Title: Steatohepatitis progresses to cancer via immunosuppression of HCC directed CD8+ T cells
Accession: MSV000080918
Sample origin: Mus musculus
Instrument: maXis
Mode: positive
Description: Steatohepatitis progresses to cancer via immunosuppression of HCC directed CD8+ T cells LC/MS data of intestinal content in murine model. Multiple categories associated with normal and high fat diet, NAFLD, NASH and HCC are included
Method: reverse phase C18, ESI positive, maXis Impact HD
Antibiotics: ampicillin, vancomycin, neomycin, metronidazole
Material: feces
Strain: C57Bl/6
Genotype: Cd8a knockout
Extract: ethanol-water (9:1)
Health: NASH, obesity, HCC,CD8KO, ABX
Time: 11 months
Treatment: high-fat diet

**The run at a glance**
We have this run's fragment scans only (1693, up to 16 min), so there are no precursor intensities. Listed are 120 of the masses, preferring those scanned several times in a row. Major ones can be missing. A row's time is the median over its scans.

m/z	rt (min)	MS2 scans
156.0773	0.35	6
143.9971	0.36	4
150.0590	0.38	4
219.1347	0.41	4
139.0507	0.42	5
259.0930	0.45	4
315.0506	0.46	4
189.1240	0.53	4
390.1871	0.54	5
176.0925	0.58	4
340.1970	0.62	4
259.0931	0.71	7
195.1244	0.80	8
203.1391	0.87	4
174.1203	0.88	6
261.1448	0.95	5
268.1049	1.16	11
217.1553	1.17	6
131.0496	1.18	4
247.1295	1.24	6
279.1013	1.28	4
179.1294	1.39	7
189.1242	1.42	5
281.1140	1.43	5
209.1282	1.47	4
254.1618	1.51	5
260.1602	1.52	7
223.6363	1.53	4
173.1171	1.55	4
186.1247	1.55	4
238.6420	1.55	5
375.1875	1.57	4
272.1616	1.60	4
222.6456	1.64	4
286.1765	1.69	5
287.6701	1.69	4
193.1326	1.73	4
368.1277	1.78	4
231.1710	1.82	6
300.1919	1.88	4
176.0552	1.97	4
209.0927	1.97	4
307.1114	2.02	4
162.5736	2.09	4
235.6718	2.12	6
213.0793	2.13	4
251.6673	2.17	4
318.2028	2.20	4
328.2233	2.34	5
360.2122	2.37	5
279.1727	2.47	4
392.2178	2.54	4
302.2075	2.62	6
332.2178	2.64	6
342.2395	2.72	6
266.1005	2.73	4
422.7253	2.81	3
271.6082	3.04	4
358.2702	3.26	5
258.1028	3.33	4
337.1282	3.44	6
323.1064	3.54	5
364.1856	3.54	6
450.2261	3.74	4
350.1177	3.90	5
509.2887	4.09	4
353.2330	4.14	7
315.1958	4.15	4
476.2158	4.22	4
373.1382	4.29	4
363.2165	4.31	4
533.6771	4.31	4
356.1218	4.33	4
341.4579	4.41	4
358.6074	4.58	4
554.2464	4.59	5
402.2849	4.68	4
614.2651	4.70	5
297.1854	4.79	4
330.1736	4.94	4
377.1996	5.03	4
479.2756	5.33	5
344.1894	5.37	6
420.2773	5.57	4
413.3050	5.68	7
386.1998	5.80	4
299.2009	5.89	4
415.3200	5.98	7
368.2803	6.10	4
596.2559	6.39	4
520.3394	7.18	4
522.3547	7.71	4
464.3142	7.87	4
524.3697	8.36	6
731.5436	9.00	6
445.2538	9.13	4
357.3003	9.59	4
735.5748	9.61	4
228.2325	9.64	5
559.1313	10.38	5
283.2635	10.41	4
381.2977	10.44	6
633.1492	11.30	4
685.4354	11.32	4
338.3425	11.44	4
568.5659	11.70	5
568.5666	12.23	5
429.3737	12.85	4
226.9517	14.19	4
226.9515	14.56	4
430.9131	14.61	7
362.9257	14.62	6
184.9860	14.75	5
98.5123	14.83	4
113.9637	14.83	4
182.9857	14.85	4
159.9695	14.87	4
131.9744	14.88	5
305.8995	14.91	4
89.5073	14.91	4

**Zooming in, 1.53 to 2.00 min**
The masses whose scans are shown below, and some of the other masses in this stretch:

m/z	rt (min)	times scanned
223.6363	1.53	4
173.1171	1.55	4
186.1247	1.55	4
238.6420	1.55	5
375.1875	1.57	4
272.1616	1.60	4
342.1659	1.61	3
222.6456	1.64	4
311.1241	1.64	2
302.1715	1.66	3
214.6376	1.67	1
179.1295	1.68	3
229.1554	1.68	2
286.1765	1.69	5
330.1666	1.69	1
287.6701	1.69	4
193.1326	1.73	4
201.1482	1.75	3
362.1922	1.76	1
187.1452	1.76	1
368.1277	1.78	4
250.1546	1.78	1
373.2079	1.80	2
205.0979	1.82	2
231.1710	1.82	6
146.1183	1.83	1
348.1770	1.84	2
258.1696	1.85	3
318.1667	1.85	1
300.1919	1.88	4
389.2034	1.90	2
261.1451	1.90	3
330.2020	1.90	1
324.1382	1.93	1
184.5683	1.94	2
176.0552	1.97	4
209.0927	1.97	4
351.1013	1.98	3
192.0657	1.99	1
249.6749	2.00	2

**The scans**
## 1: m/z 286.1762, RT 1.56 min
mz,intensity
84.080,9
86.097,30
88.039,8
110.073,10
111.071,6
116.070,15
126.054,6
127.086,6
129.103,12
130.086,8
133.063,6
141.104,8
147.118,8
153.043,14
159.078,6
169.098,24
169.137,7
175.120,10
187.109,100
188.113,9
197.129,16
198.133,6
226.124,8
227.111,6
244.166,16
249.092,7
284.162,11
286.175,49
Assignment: Ion C13H24N3O4+, likely [M+H]+ of C13H23N3O4; structure open. This scan alone may not settle the call.
Peaks: 84.080: C5H10N+; 86.097: C5H12N+; 88.039: C3H6NO2+; 116.070: C5H10NO2+; 126.054: C6H8NO2+; 127.086: C6H11N2O+; 129.103: C6H13N2O+; 130.086: C6H12NO2+; 141.104: C7H13N2O+; 147.118: C11H15+; 159.078: C6H11N2O3+; 169.098: C8H13N2O2+; 187.109: C8H15N2O3+; 197.129: C10H17N2O2+; 244.166: C11H22N3O3+; 286.175: precursor
Candidates for C13H23N3O4 [M+H]+, with the chance of each: Ala-Pro-Val, CC(N)C(=O)N1CCCC1C(=O)NC(C(=O)O)C(C)C, p=0.47; not listed, p=0.53

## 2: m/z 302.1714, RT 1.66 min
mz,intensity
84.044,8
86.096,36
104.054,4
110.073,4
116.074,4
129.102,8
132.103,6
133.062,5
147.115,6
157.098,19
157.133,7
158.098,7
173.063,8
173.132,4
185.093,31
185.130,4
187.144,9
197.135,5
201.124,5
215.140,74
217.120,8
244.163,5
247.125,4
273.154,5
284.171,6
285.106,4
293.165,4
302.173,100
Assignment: Ion C13H24N3O5+, likely [M+H]+ of C13H23N3O5; structure open.
Peaks: 84.044: C4H6NO+; 86.096: C5H12N+; 129.102: C6H13N2O+; 132.103: C6H14NO2+; 133.062: C4H9N2O3+; 157.098: C7H13N2O2+; 157.133: C8H17N2O+; 158.098: C11H12N+; 185.093: C8H13N2O3+; 185.130: C9H17N2O2+; 187.144: C9H19N2O2+; 201.124: C9H17N2O3+; 215.140: C10H19N2O3+; 244.163: C11H22N3O3+; 302.173: precursor

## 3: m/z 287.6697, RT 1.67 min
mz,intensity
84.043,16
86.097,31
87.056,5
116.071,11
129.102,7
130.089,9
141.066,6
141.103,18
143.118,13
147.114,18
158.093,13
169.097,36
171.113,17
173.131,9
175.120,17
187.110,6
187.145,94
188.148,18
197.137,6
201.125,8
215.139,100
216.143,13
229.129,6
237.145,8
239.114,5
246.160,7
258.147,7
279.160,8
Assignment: Low-mass fragments fit 87.056 C3H7N2O+, 86.097 C5H12N+. Formula: undetermined. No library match.

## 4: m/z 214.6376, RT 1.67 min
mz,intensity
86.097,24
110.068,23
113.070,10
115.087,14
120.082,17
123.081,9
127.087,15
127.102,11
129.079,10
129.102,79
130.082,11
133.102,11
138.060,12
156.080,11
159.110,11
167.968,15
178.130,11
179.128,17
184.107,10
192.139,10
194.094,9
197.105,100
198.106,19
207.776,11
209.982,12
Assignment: Formula: undetermined. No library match.

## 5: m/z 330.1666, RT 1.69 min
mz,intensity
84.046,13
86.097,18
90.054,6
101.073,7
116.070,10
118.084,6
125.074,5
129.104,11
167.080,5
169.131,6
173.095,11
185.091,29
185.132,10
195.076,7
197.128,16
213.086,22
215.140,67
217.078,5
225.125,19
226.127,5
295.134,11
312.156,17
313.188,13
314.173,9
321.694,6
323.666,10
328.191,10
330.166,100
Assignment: Tentative composition C17H25NNaO4+. This scan alone may not settle the call.
Peaks: 84.046: C4H6NO+; 86.097: C5H12N+; 90.054: C3H8NO2+; 116.070: C5H10NO2+; 195.076: C12H12NaO+; 215.140: C13H20NaO+; 225.125: C14H18NaO+; 312.156: C17H23NNaO3+; 330.166: precursor

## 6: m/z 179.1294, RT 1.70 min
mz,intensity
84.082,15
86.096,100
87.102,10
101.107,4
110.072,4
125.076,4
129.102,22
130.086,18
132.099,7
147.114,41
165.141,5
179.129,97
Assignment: Low-mass fragments fit 86.096 C5H12N+, 84.082 C5H10N+. Formula: undetermined. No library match.

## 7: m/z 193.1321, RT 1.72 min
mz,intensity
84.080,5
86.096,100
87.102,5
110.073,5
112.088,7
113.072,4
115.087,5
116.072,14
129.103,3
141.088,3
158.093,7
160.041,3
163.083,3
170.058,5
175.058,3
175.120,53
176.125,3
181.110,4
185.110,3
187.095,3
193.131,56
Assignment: Ion C11H17N2O+, likely [M+H]+ of C11H16N2O; structure open. This scan alone may not settle the call.
Peaks: 84.080: C5H10N+; 86.096: C5H12N+; 115.087: C5H11N2O+; 193.131: precursor

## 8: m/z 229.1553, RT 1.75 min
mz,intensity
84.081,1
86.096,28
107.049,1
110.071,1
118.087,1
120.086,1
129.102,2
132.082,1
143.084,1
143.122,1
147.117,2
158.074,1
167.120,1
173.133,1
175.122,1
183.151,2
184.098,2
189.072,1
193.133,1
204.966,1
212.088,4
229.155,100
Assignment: Ion C11H21N2O3+, likely [M+H]+ of C11H20N2O3; structure open. Likely class: Carboxylic acids and derivatives.
Peaks: 86.096: C5H12N+; 118.087: C5H12NO2+; 129.102: C6H13N2O+; 175.122: C11H15N2+; 183.151: C10H19N2O+; 184.098: C9H14NO3+; 193.133: C11H17N2O+; 229.155: precursor

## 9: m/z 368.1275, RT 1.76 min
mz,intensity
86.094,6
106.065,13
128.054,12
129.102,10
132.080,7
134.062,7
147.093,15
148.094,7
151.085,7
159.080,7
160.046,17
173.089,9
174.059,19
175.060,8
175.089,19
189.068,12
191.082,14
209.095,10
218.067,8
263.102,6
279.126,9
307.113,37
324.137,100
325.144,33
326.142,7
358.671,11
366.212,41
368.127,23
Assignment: Ion C16H22N3O5S+, likely [M+H]+ of C16H21N3O5S; structure open. Likely class: Carboxylic acids and derivatives.
Peaks: 106.065: C7H8N+; 128.054: C6H10NS+; 129.102: C6H13N2O+; 132.080: C9H10N+; 134.062: C5H12NOS+; 147.093: C9H11N2+; 151.085: C8H11N2O+; 159.080: C11H11O+; 174.059: C7H12NO2S+; 175.089: C7H15N2OS+; 191.082: C10H11N2O2+; 263.102: C13H15N2O4+; 307.113: C15H19N2O3S+; 324.137: C15H22N3O3S+; 368.127: precursor
Candidates for C16H21N3O5S [M+H]+, with the chance of each: CC1(C)SC(C(NC(=O)C(N)c2ccccc2)C(=O)O)NC1C(=O)O, p=0.51; not listed, p=0.49

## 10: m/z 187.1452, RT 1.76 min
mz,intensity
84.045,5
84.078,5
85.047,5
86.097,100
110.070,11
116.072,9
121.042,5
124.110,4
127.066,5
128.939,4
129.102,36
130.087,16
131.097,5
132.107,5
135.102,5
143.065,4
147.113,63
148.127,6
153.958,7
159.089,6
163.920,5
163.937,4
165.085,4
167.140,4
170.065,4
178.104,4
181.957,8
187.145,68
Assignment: Ion C9H19N2O2+, likely [M+H]+ of C9H18N2O2; structure open. This scan alone may not settle the call.
Peaks: 84.045: C4H6NO+; 86.097: C5H12N+; 116.072: C5H10NO2+; 129.102: C6H13N2O+; 130.087: C6H12NO2+; 147.113: C6H15N2O2+; 187.145: precursor

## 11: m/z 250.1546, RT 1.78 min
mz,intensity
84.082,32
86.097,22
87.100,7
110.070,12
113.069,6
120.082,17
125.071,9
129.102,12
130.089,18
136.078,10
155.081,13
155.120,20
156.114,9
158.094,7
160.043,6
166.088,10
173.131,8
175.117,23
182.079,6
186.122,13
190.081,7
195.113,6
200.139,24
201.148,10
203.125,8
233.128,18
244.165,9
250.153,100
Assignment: Neutral losses: NH3 to 233.128. Low-mass fragments fit 86.097 C5H12N+, 84.082 C5H10N+. Formula: undetermined. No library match.

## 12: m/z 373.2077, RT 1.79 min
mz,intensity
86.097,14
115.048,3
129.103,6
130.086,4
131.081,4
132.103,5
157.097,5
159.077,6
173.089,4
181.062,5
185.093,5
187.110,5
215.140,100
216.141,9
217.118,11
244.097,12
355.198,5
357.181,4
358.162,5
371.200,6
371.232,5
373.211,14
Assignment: Tentative composition C16H29N4O6+.
Peaks: 86.097: C5H12N+; 129.103: C6H13N2O+; 131.081: C5H11N2O2+; 132.103: C6H14NO2+; 157.097: C7H13N2O2+; 159.077: C6H11N2O3+; 181.062: C8H9N2O3+; 185.093: C8H13N2O3+; 215.140: C10H19N2O3+; 217.118: C9H17N2O4+; 244.097: C14H14NO3+; 355.198: C16H27N4O5+; 357.181: C15H25N4O6+; 373.211: precursor

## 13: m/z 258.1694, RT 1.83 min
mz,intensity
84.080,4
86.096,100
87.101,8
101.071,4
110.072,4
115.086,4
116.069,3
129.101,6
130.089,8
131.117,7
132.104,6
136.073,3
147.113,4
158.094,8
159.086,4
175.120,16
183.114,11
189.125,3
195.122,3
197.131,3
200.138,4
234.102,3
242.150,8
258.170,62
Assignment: Tentative composition C13H24NO4+. This spectrum alone may not be enough to confirm it.
Peaks: 86.096: C5H12N+; 132.104: C6H14NO2+; 258.170: precursor
Candidates for C13H23NO4 [M+H]+, with the chance of each: 4-oxo-4-(2,2,6,6-tetramethylpiperidin-4-yl)oxybutanoic acid, CC1(C)CC(OC(=O)CCC(=O)O)CC(C)(C)N1, p=0.19; not listed, p=0.81

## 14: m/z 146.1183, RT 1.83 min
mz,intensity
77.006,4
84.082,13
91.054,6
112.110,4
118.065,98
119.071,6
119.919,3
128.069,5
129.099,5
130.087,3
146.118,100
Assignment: Tentative composition C7H16NO2+.

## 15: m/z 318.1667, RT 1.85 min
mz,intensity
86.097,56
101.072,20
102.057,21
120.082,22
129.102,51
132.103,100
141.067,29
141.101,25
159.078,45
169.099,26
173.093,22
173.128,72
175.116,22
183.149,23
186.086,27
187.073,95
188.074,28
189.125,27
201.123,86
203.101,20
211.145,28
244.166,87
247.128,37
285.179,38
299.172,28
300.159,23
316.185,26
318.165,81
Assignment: The ion is C13H24N3O6+. This scan alone may not settle the call.
Peaks: 86.097: C5H12N+; 101.072: C4H9N2O+; 120.082: C8H10N+; 129.102: C6H13N2O+; 132.103: C6H14NO2+; 141.067: C6H9N2O2+; 141.101: C7H13N2O+; 159.078: C6H11N2O3+; 169.099: C8H13N2O2+; 173.093: C7H13N2O3+; 173.128: C8H17N2O2+; 183.149: C10H19N2O+; 186.086: C7H12N3O3+; 187.073: C7H11N2O4+; 201.123: C9H17N2O3+; 203.101: C8H15N2O4+; 211.145: C11H19N2O2+; 244.166: C11H22N3O3+; 247.128: C10H19N2O5+; 318.165: precursor
Candidates for C13H23N3O6 [M+H]+, with the chance of each: Glu-Gly-Ile, CCC(C)C(NC(=O)CNC(=O)C(N)CCC(=O)O)C(=O)O, p=0.17; Gly-Glu-Ile, CCC(C)C(NC(=O)C(CCC(=O)O)NC(=O)CN)C(=O)O, p=0.10; Ala-Asp-Ile, CCC(C)C(NC(=O)C(CC(=O)O)NC(=O)C(C)N)C(=O)O, p=0.07; Glu-Gly-Leu, CC(C)CC(NC(=O)CNC(=O)C(N)CCC(=O)O)C(=O)O, p=0.03; not listed, p=0.63

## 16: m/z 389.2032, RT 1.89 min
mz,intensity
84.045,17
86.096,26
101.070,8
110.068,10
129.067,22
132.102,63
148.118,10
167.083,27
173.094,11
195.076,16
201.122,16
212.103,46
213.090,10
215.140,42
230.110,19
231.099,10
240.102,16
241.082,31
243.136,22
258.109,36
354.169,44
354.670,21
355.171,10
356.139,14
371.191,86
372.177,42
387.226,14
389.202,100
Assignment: Ion C16H29N4O7+, likely [M+H]+ of C16H28N4O7; structure open.
Peaks: 84.045: C4H6NO+; 86.096: C5H12N+; 101.070: C4H9N2O+; 129.067: C5H9N2O2+; 132.102: C6H14NO2+; 167.083: C8H11N2O2+; 195.076: C9H11N2O3+; 201.122: C9H17N2O3+; 212.103: C9H14N3O3+; 213.090: C14H13O2+; 215.140: C10H19N2O3+; 240.102: C15H14NO2+; 241.082: C10H13N2O5+; 258.109: C10H16N3O5+; 354.169: C16H24N3O6+; 371.191: C16H27N4O6+; 372.177: C16H26N3O7+; 389.202: precursor

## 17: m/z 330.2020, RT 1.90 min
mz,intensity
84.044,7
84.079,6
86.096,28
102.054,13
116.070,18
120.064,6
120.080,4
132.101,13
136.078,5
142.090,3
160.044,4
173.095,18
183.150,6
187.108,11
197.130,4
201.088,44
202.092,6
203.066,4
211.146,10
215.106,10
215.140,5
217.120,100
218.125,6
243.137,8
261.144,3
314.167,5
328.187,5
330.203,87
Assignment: Ion C15H28N3O5+, likely [M+H]+ of C15H27N3O5; structure open.
Peaks: 84.044: C4H6NO+; 84.079: C5H10N+; 86.096: C5H12N+; 102.054: C4H8NO2+; 116.070: C5H10NO2+; 120.064: C4H10NO3+; 132.101: C6H14NO2+; 173.095: C12H13O+; 183.150: C10H19N2O+; 187.108: C8H15N2O3+; 197.130: C10H17N2O2+; 201.088: C8H13N2O4+; 215.106: C14H15O2+; 215.140: C10H19N2O3+; 217.120: C9H17N2O4+; 330.203: precursor
Candidates for C15H27N3O5 [M+H]+, with the chance of each: Ile-Pro-Thr, CCC(C)C(N)C(=O)N1CCCC1C(=O)NC(C(=O)O)C(C)O, p=0.20; Leu-Pro-Thr, CC(C)CC(N)C(=O)N1CCCC1C(=O)NC(C(=O)O)C(C)O, p=0.06; Ile-Thr-Pro, CCC(C)C(N)C(=O)NC(C(=O)N1CCCC1C(=O)O)C(C)O, p=0.03; not listed, p=0.71

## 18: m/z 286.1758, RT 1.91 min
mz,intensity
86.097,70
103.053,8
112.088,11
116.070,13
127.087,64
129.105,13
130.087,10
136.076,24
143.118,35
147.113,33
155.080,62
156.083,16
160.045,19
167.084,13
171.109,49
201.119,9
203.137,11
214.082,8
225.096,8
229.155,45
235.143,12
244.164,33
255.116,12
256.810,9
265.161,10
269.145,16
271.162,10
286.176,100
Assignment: Ion C13H24N3O4+, likely [M+H]+ of C13H23N3O4; structure open. This scan alone may not settle the call.
Peaks: 86.097: C5H12N+; 103.053: C8H7+; 116.070: C5H10NO2+; 127.087: C6H11N2O+; 130.087: C6H12NO2+; 136.076: C8H10NO+; 143.118: C7H15N2O+; 147.113: C6H15N2O2+; 155.080: C7H11N2O2+; 203.137: C9H19N2O3+; 214.082: C8H12N3O4+; 229.155: C11H21N2O3+; 244.164: C11H22N3O3+; 286.176: precursor

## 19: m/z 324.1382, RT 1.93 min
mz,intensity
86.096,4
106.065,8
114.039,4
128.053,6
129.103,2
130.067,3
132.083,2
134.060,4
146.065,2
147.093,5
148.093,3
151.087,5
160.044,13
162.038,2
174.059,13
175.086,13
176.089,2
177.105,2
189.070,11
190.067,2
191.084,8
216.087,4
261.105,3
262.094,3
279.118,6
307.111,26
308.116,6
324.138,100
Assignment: Tentatively CC1(C)SC(CNC(=O)C(N)c2ccccc2)NC1C(=O)O (C15H21N3O3S, [M+H]+).
Peaks: 86.096: C5H12N+; 106.065: C7H8N+; 128.053: C6H10NS+; 129.103: C6H13N2O+; 132.083: C6H14NS+; 134.060: C8H8NO+; 146.065: C6H12NOS+; 147.093: C9H11N2+; 151.087: C8H11N2O+; 160.044: C6H10NO2S+; 162.038: C9H8NS+; 174.059: C7H12NO2S+; 175.086: C10H11N2O+; 177.105: C7H17N2OS+; 189.070: C7H13N2O2S+; 191.084: C7H15N2O2S+; 261.105: C14H17N2OS+; 279.118: C14H19N2O2S+; 307.111: C15H19N2O3S+; 324.138: precursor
Candidates for C15H21N3O3S [M+H]+, with the chance of each: CC1(C)SC(CNC(=O)C(N)c2ccccc2)NC1C(=O)O, p=0.69; not listed, p=0.31

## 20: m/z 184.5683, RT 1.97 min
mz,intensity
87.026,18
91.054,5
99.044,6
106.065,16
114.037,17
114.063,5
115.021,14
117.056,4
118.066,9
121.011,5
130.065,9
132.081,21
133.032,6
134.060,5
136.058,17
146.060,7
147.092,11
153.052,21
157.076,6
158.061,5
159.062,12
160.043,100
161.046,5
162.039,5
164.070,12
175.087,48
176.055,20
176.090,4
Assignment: Formula: undetermined. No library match.

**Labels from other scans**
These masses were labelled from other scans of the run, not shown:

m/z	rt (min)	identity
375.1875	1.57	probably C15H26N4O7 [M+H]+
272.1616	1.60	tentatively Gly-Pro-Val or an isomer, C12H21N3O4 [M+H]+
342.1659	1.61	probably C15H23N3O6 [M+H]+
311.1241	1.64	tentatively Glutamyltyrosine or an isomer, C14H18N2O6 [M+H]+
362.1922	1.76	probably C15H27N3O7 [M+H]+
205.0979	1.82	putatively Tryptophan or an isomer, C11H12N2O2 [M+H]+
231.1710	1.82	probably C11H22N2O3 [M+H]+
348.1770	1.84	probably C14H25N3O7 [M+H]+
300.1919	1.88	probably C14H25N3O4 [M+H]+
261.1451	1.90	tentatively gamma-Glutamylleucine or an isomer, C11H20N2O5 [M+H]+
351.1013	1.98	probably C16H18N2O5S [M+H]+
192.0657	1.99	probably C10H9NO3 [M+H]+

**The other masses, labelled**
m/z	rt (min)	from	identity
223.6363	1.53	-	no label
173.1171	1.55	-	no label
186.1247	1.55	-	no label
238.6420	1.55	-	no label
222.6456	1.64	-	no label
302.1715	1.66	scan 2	probably C13H23N3O5 [M+H]+
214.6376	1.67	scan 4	no label
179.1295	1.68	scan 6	no label
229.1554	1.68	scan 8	probably C11H20N2O3 [M+H]+
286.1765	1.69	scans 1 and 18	probably C13H23N3O4 [M+H]+
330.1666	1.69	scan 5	tentatively C17H25NNaO4+
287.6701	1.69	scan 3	no label
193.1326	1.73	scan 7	probably C11H16N2O [M+H]+
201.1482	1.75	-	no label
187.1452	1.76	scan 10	probably C9H18N2O2 [M+H]+
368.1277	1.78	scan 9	probably C16H21N3O5S [M+H]+
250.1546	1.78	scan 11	no label
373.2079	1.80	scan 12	tentatively C16H29N4O6+
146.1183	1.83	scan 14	tentatively C7H16NO2+
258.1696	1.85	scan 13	tentatively C13H24NO4+
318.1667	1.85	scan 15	probably C13H24N3O6+
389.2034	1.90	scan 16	probably C16H28N4O7 [M+H]+
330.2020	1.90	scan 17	probably C15H27N3O5 [M+H]+
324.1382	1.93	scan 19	tentatively CC1(C)SC(CNC(=O)C(N)c2ccccc2)NC1C(=O)O, C15H21N3O3S [M+H]+
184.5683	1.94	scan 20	no label
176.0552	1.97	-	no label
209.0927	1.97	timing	probably [M+NH4]+ of the molecule that gives 192.0657 (C10H9NO3)
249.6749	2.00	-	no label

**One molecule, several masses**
- At 1.99 min, 2 masses probably come from one molecule, C10H9NO3: 192.0657 [M+H]+ and 209.0927 [M+NH4]+.